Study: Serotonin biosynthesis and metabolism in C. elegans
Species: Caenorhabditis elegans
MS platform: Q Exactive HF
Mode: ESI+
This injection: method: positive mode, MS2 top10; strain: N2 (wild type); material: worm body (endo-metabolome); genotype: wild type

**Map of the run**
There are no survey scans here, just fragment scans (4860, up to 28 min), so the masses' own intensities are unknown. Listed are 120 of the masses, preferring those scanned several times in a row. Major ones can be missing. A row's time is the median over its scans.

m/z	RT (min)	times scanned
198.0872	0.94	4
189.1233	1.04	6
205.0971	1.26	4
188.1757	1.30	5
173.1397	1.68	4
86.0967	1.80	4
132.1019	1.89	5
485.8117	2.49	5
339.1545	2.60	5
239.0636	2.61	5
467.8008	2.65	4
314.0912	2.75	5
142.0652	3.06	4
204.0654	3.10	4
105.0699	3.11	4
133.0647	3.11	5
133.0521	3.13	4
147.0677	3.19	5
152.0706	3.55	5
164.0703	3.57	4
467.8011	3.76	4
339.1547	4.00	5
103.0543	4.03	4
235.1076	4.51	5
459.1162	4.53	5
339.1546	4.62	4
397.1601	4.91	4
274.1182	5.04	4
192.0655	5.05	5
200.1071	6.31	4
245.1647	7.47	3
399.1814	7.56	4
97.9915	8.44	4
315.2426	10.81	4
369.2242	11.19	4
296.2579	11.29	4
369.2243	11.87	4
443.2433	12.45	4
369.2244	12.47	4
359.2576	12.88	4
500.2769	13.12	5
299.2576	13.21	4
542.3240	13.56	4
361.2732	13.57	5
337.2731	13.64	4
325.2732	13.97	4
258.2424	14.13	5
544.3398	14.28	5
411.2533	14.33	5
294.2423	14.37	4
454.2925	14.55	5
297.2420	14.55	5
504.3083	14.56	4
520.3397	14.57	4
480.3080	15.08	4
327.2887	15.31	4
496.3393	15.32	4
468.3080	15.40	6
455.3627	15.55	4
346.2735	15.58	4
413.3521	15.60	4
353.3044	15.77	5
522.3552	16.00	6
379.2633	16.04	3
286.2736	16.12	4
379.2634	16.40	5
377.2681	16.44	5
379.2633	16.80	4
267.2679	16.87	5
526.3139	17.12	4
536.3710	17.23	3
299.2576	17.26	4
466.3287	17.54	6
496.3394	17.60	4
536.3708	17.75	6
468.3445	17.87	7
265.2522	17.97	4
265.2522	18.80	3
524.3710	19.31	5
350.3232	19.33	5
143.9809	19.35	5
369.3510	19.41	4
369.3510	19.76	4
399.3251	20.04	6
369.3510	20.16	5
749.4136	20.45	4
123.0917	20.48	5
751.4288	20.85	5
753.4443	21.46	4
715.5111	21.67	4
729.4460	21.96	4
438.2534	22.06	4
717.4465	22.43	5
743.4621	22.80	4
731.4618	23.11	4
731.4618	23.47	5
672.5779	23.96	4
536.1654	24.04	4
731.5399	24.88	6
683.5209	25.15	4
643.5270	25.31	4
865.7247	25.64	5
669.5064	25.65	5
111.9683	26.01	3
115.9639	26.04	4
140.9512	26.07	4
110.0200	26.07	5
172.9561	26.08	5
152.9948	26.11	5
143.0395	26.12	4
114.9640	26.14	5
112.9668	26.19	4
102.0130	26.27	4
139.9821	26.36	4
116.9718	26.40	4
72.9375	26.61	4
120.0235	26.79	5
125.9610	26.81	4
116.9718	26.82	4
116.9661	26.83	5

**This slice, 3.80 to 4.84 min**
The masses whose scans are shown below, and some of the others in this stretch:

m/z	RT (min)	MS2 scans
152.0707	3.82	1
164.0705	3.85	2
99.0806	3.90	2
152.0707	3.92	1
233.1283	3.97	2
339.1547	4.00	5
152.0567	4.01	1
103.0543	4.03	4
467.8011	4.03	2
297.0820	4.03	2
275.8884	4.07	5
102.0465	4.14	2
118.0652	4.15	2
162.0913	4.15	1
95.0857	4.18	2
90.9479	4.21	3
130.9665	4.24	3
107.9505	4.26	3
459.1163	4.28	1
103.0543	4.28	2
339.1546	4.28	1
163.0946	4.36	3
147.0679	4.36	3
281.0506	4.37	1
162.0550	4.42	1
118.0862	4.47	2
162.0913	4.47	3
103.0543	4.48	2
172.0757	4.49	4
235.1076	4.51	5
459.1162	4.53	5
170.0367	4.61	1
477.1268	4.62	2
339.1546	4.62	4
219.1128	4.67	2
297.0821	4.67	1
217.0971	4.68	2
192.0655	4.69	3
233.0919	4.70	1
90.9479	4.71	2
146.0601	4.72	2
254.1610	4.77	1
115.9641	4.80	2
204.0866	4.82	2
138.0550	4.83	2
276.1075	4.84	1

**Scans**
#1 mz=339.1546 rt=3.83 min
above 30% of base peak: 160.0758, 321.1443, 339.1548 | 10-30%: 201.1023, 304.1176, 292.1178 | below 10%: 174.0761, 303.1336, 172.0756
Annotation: Likely formula C16H22N2O6 ([M+H]+, ion C16H23N2O6+).
Structure candidates for C16H22N2O6 [M+H]+, most likely first:
11% Oc1ccc2[nH]cc(CCNCC3(O)OCC(O)C(O)C3O)c2c1
4% OCC1OC(O)C(NCCc2c[nH]c3ccc(O)cc23)C(O)C1O (in silico)
4% OCC1OC(NCCc2c[nH]c3ccc(O)cc23)C(O)C(O)C1O (in silico)
81% something else
Annotated peaks:
339.1548: precursor
321.1443: C16H21N2O5+ (H2O lost)
304.1176: C16H18NO5+ (H2O + NH3 lost)
303.1336: C16H19N2O4+ (2 H2O lost)
292.1178: C15H18NO5+ (CH5NO lost)
201.1023: C12H13N2O+
174.0761: C7H12NO4+
172.0756: C11H10NO+
160.0758: C10H10NO+

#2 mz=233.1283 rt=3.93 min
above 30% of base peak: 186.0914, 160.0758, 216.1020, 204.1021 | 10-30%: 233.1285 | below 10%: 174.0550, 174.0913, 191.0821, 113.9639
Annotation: Likely formula C13H16N2O2 ([M+H]+, ion C13H17N2O2+).
Annotated peaks:
233.1285: precursor
216.1020: C13H14NO2+ (NH3 lost)
204.1021: C12H14NO2+ (CH3N lost)
191.0821: C10H11N2O2+ (C3H6 lost)
186.0914: C12H12NO+ (CH5NO lost)
174.0913: C11H12NO+ (C2H5NO lost)
174.0550: C10H8NO2+ (C3H9N lost)
160.0758: C10H10NO+ (C3H7NO lost)

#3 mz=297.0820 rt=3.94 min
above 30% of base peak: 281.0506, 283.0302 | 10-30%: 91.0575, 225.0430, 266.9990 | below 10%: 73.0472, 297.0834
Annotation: Probably not a sample metabolite as such: iron adduct ion, FeC10H25O4S+.

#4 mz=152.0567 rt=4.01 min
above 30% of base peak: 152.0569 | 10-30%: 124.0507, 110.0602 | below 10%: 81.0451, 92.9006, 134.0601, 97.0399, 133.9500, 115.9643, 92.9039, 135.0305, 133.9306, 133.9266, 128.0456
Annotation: Tentative composition C5H6N5O+. This spectrum alone may not be enough to confirm it.

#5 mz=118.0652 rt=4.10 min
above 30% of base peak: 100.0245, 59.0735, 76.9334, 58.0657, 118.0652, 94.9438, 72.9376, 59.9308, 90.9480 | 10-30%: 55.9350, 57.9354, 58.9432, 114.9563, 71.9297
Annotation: Tentative composition C8H8N+. This spectrum alone may not be enough to confirm it.

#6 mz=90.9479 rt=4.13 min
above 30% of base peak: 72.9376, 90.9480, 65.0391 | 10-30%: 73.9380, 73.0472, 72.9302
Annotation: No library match. Formula: undetermined. Neutral losses: H2O to 72.9376.

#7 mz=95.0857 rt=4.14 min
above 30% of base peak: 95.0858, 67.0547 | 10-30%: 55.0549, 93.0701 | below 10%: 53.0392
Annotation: Composition C7H11+; not identified further.
Annotated peaks:
95.0858: precursor
67.0547: C5H7+ (C2H4 lost)
55.0549: C4H7+ (C3H4 lost)
53.0392: C4H5+ (C3H6 lost)

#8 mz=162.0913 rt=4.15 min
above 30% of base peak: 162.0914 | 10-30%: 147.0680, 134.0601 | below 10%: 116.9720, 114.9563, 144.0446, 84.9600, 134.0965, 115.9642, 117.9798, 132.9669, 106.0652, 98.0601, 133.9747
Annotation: Composition C10H12NO+; not identified further.

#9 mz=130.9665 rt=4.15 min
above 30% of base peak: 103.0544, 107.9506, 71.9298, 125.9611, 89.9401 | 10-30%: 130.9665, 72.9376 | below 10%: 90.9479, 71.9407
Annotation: Probably not a sample metabolite as such: iron adduct ion, FeC2H5NO2+.

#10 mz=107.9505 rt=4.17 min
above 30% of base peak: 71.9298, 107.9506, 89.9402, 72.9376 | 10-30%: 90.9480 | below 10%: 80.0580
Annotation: Likely inorganic or metal-containing ion.

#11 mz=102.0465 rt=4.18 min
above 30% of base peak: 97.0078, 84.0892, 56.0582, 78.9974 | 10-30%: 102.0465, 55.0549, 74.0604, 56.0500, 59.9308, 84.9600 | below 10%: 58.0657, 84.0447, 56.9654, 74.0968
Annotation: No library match. Formula: undetermined.

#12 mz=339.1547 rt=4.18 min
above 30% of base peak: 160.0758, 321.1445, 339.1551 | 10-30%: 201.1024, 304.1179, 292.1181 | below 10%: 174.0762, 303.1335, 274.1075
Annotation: Likely formula C16H22N2O6 ([M+H]+, ion C16H23N2O6+).
Structure candidates for C16H22N2O6 [M+H]+, most likely first:
11% Oc1ccc2[nH]cc(CCNCC3(O)OCC(O)C(O)C3O)c2c1
4% OCC1OC(O)C(NCCc2c[nH]c3ccc(O)cc23)C(O)C1O (in silico)
4% OCC1OC(NCCc2c[nH]c3ccc(O)cc23)C(O)C(O)C1O (in silico)
81% something else
Annotated peaks:
339.1551: precursor
321.1445: C16H21N2O5+ (H2O lost)
304.1179: C16H18NO5+ (H2O + NH3 lost)
303.1335: C16H19N2O4+ (2 H2O lost)
292.1181: C15H18NO5+ (CH5NO lost)
274.1075: C15H16NO4+
201.1024: C12H13N2O+
174.0762: C7H12NO4+
160.0758: C10H10NO+

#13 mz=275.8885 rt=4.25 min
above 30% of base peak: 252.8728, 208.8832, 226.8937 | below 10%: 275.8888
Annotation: Likely inorganic or metal-containing ion.

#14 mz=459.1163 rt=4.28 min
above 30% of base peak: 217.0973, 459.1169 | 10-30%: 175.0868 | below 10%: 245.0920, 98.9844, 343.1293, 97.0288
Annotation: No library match. Formula candidates: C19H24ClN2O9+, score 0.13.

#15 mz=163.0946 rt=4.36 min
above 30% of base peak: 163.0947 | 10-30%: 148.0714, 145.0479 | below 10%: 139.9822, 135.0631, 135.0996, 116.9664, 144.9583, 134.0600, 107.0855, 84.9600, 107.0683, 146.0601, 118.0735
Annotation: Composition C10H12NO+; not identified further. The selected precursor is its M+1 isotope peak.

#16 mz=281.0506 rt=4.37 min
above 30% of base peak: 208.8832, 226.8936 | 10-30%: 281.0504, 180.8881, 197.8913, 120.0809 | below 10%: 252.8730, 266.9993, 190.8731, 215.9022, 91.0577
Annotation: Likely inorganic or metal-containing ion.

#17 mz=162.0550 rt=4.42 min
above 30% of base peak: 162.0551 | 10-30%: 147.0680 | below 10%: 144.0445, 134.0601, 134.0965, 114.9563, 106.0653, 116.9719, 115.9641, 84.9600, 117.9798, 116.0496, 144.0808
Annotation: Likely formula C9H7NO2 ([M+H]+, ion C9H8NO2+).

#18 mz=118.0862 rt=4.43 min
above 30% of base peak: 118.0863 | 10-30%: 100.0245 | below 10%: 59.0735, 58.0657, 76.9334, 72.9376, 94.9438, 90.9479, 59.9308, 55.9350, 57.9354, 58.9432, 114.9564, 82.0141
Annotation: Composition C5H12NO2+; not identified further.

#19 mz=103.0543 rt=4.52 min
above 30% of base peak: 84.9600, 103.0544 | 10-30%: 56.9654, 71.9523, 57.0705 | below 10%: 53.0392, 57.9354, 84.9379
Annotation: Tentative composition C8H7+. This spectrum alone may not be enough to confirm it. Much of the strong signal is not assigned to this ion.

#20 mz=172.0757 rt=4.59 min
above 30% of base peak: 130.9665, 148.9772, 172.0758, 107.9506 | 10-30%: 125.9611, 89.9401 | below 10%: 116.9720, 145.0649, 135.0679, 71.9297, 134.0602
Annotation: Composition C11H10NO+; not identified further. This ion alone may not settle the call. Much of the strong signal is not assigned to this ion.

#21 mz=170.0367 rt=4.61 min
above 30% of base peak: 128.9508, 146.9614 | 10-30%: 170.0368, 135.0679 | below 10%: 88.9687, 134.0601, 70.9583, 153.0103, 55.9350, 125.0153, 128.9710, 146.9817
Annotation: Likely inorganic or metal-containing ion.

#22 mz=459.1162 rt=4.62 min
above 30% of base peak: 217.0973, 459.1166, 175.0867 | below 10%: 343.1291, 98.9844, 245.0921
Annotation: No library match. Formula candidates: C19H24ClN2O9+, score 0.14; C23H20N2NaO7+, score 0.09.

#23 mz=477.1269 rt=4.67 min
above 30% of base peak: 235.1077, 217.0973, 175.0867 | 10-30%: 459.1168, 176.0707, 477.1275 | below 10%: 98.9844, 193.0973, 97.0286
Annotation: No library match. Formula candidates: C23H22N2NaO8+, score 0.58. Top candidate: [M+Na]+ of C23H22N2O8. If C23H22N2NaO8+: fragments: 459.1168 C23H20N2NaO7+, 235.1077 C12H15N2O3+, 217.0973 C12H13N2O2+, 193.0973 C10H13N2O2+, 176.0707 C10H10NO2+, 175.0867 C10H11N2O+, 97.0286 C5H5O2+. Neutral losses: H2O to 459.1168.

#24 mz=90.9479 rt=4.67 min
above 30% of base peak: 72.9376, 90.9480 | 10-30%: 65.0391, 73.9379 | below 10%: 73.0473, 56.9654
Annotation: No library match. Formula: undetermined. Neutral losses: H2O to 72.9376.

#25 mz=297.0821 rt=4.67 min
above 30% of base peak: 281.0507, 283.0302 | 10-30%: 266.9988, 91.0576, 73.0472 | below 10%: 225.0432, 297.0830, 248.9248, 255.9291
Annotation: Probably not a sample metabolite as such: iron adduct ion, FeC10H25O4S+.

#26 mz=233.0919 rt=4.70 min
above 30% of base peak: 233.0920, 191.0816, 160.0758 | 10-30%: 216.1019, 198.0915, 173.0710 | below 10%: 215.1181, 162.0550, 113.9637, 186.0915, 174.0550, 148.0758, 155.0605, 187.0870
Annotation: Likely formula C12H12N2O3 ([M+H]+, ion C12H13N2O3+).
Annotated peaks:
233.0920: precursor
191.0816: C10H11N2O2+ (C2H2O lost)
187.0870: C11H11N2O+ (CH2O2 lost)
174.0550: C10H8NO2+ (C2H5NO lost)
173.0710: C10H9N2O+ (C2H4O2 lost)
162.0550: C9H8NO2+ (C3H5NO lost)
160.0758: C10H10NO+ (C2H3NO2 lost)
155.0605: C10H7N2+ (C2H6O3 lost)
148.0758: C9H10NO+ (C3H3NO2 lost)

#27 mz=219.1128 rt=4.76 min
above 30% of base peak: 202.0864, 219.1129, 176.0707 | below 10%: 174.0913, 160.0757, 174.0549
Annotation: Likely formula C12H14N2O2 ([M+H]+, ion C12H15N2O2+).
Annotated peaks:
219.1129: precursor
202.0864: C12H12NO2+ (NH3 lost)
176.0707: C10H10NO2+ (C2H5N lost)
174.0913: C11H12NO+ (CH3NO lost)
174.0549: C10H8NO2+ (C2H7N lost)
160.0757: C10H10NO+ (C2H5NO lost)

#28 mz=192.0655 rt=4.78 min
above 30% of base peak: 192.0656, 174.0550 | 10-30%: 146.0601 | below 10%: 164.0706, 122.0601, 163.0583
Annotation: Composition C10H10NO3+; not identified further.
Annotated peaks:
192.0656: precursor
174.0550: C10H8NO2+ (H2O lost)
164.0706: C9H10NO2+ (CO lost)
146.0601: C9H8NO+ (CH2O2 lost)
122.0601: C7H8NO+ (C3H2O2 lost)

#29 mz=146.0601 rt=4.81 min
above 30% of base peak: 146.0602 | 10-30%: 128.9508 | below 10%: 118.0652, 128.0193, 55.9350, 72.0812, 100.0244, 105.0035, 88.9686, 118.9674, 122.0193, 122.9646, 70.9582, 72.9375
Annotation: Tentative composition C9H8NO+.

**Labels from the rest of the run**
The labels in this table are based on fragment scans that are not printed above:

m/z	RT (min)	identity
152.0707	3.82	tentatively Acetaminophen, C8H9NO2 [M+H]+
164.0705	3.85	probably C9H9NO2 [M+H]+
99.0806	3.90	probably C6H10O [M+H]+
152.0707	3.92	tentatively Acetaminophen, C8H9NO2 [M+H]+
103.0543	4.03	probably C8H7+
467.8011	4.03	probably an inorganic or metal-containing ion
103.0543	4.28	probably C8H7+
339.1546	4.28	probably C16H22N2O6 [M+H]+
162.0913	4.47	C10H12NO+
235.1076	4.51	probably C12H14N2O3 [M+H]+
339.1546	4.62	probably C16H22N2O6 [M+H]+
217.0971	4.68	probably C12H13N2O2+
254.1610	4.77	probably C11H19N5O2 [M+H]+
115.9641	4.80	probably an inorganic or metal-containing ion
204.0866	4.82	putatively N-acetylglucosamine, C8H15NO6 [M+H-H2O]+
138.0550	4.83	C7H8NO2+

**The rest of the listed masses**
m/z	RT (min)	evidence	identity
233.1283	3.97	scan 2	probably C13H16N2O2 [M+H]+
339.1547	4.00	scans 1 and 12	probably C16H22N2O6 [M+H]+
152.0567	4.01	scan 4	tentatively C5H6N5O+
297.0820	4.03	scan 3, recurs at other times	probably an iron adduct ion (perhaps background, or a peak's tail)
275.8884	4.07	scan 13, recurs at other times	probably an inorganic or metal-containing ion (perhaps background, or a peak's tail)
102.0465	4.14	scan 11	not assigned
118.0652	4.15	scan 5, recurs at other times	tentatively C8H8N+ (perhaps background, or a peak's tail)
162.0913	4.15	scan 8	probably C10H12NO+
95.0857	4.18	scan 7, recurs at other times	C7H11+ (perhaps background, or a peak's tail)
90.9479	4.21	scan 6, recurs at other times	not assigned (perhaps background, or a peak's tail)
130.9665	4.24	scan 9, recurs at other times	probably an iron adduct ion (perhaps background, or a peak's tail)
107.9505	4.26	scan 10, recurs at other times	probably an inorganic or metal-containing ion (perhaps background, or a peak's tail)
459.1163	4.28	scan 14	not assigned
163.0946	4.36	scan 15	perhaps an isotope peak of C10H12NO+
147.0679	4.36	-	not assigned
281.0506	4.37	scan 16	probably an inorganic or metal-containing ion
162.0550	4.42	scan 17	probably C9H7NO2 [M+H]+
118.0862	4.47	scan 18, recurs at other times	probably C5H12NO2+ (perhaps background, or a peak's tail)
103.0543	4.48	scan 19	tentatively C8H7+ (the spectrum may be mixed)
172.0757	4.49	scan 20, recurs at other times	probably C11H10NO+ (the spectrum may be mixed) (perhaps background, or a peak's tail)
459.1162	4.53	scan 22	not assigned
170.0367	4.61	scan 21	probably an inorganic or metal-containing ion
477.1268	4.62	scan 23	not assigned
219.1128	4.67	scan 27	probably C12H14N2O2 [M+H]+
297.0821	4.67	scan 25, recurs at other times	probably an iron adduct ion (perhaps background, or a peak's tail)
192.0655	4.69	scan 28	C10H10NO3+
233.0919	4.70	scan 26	probably C12H12N2O3 [M+H]+
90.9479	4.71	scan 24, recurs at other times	not assigned (perhaps background, or a peak's tail)
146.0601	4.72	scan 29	tentatively C9H8NO+
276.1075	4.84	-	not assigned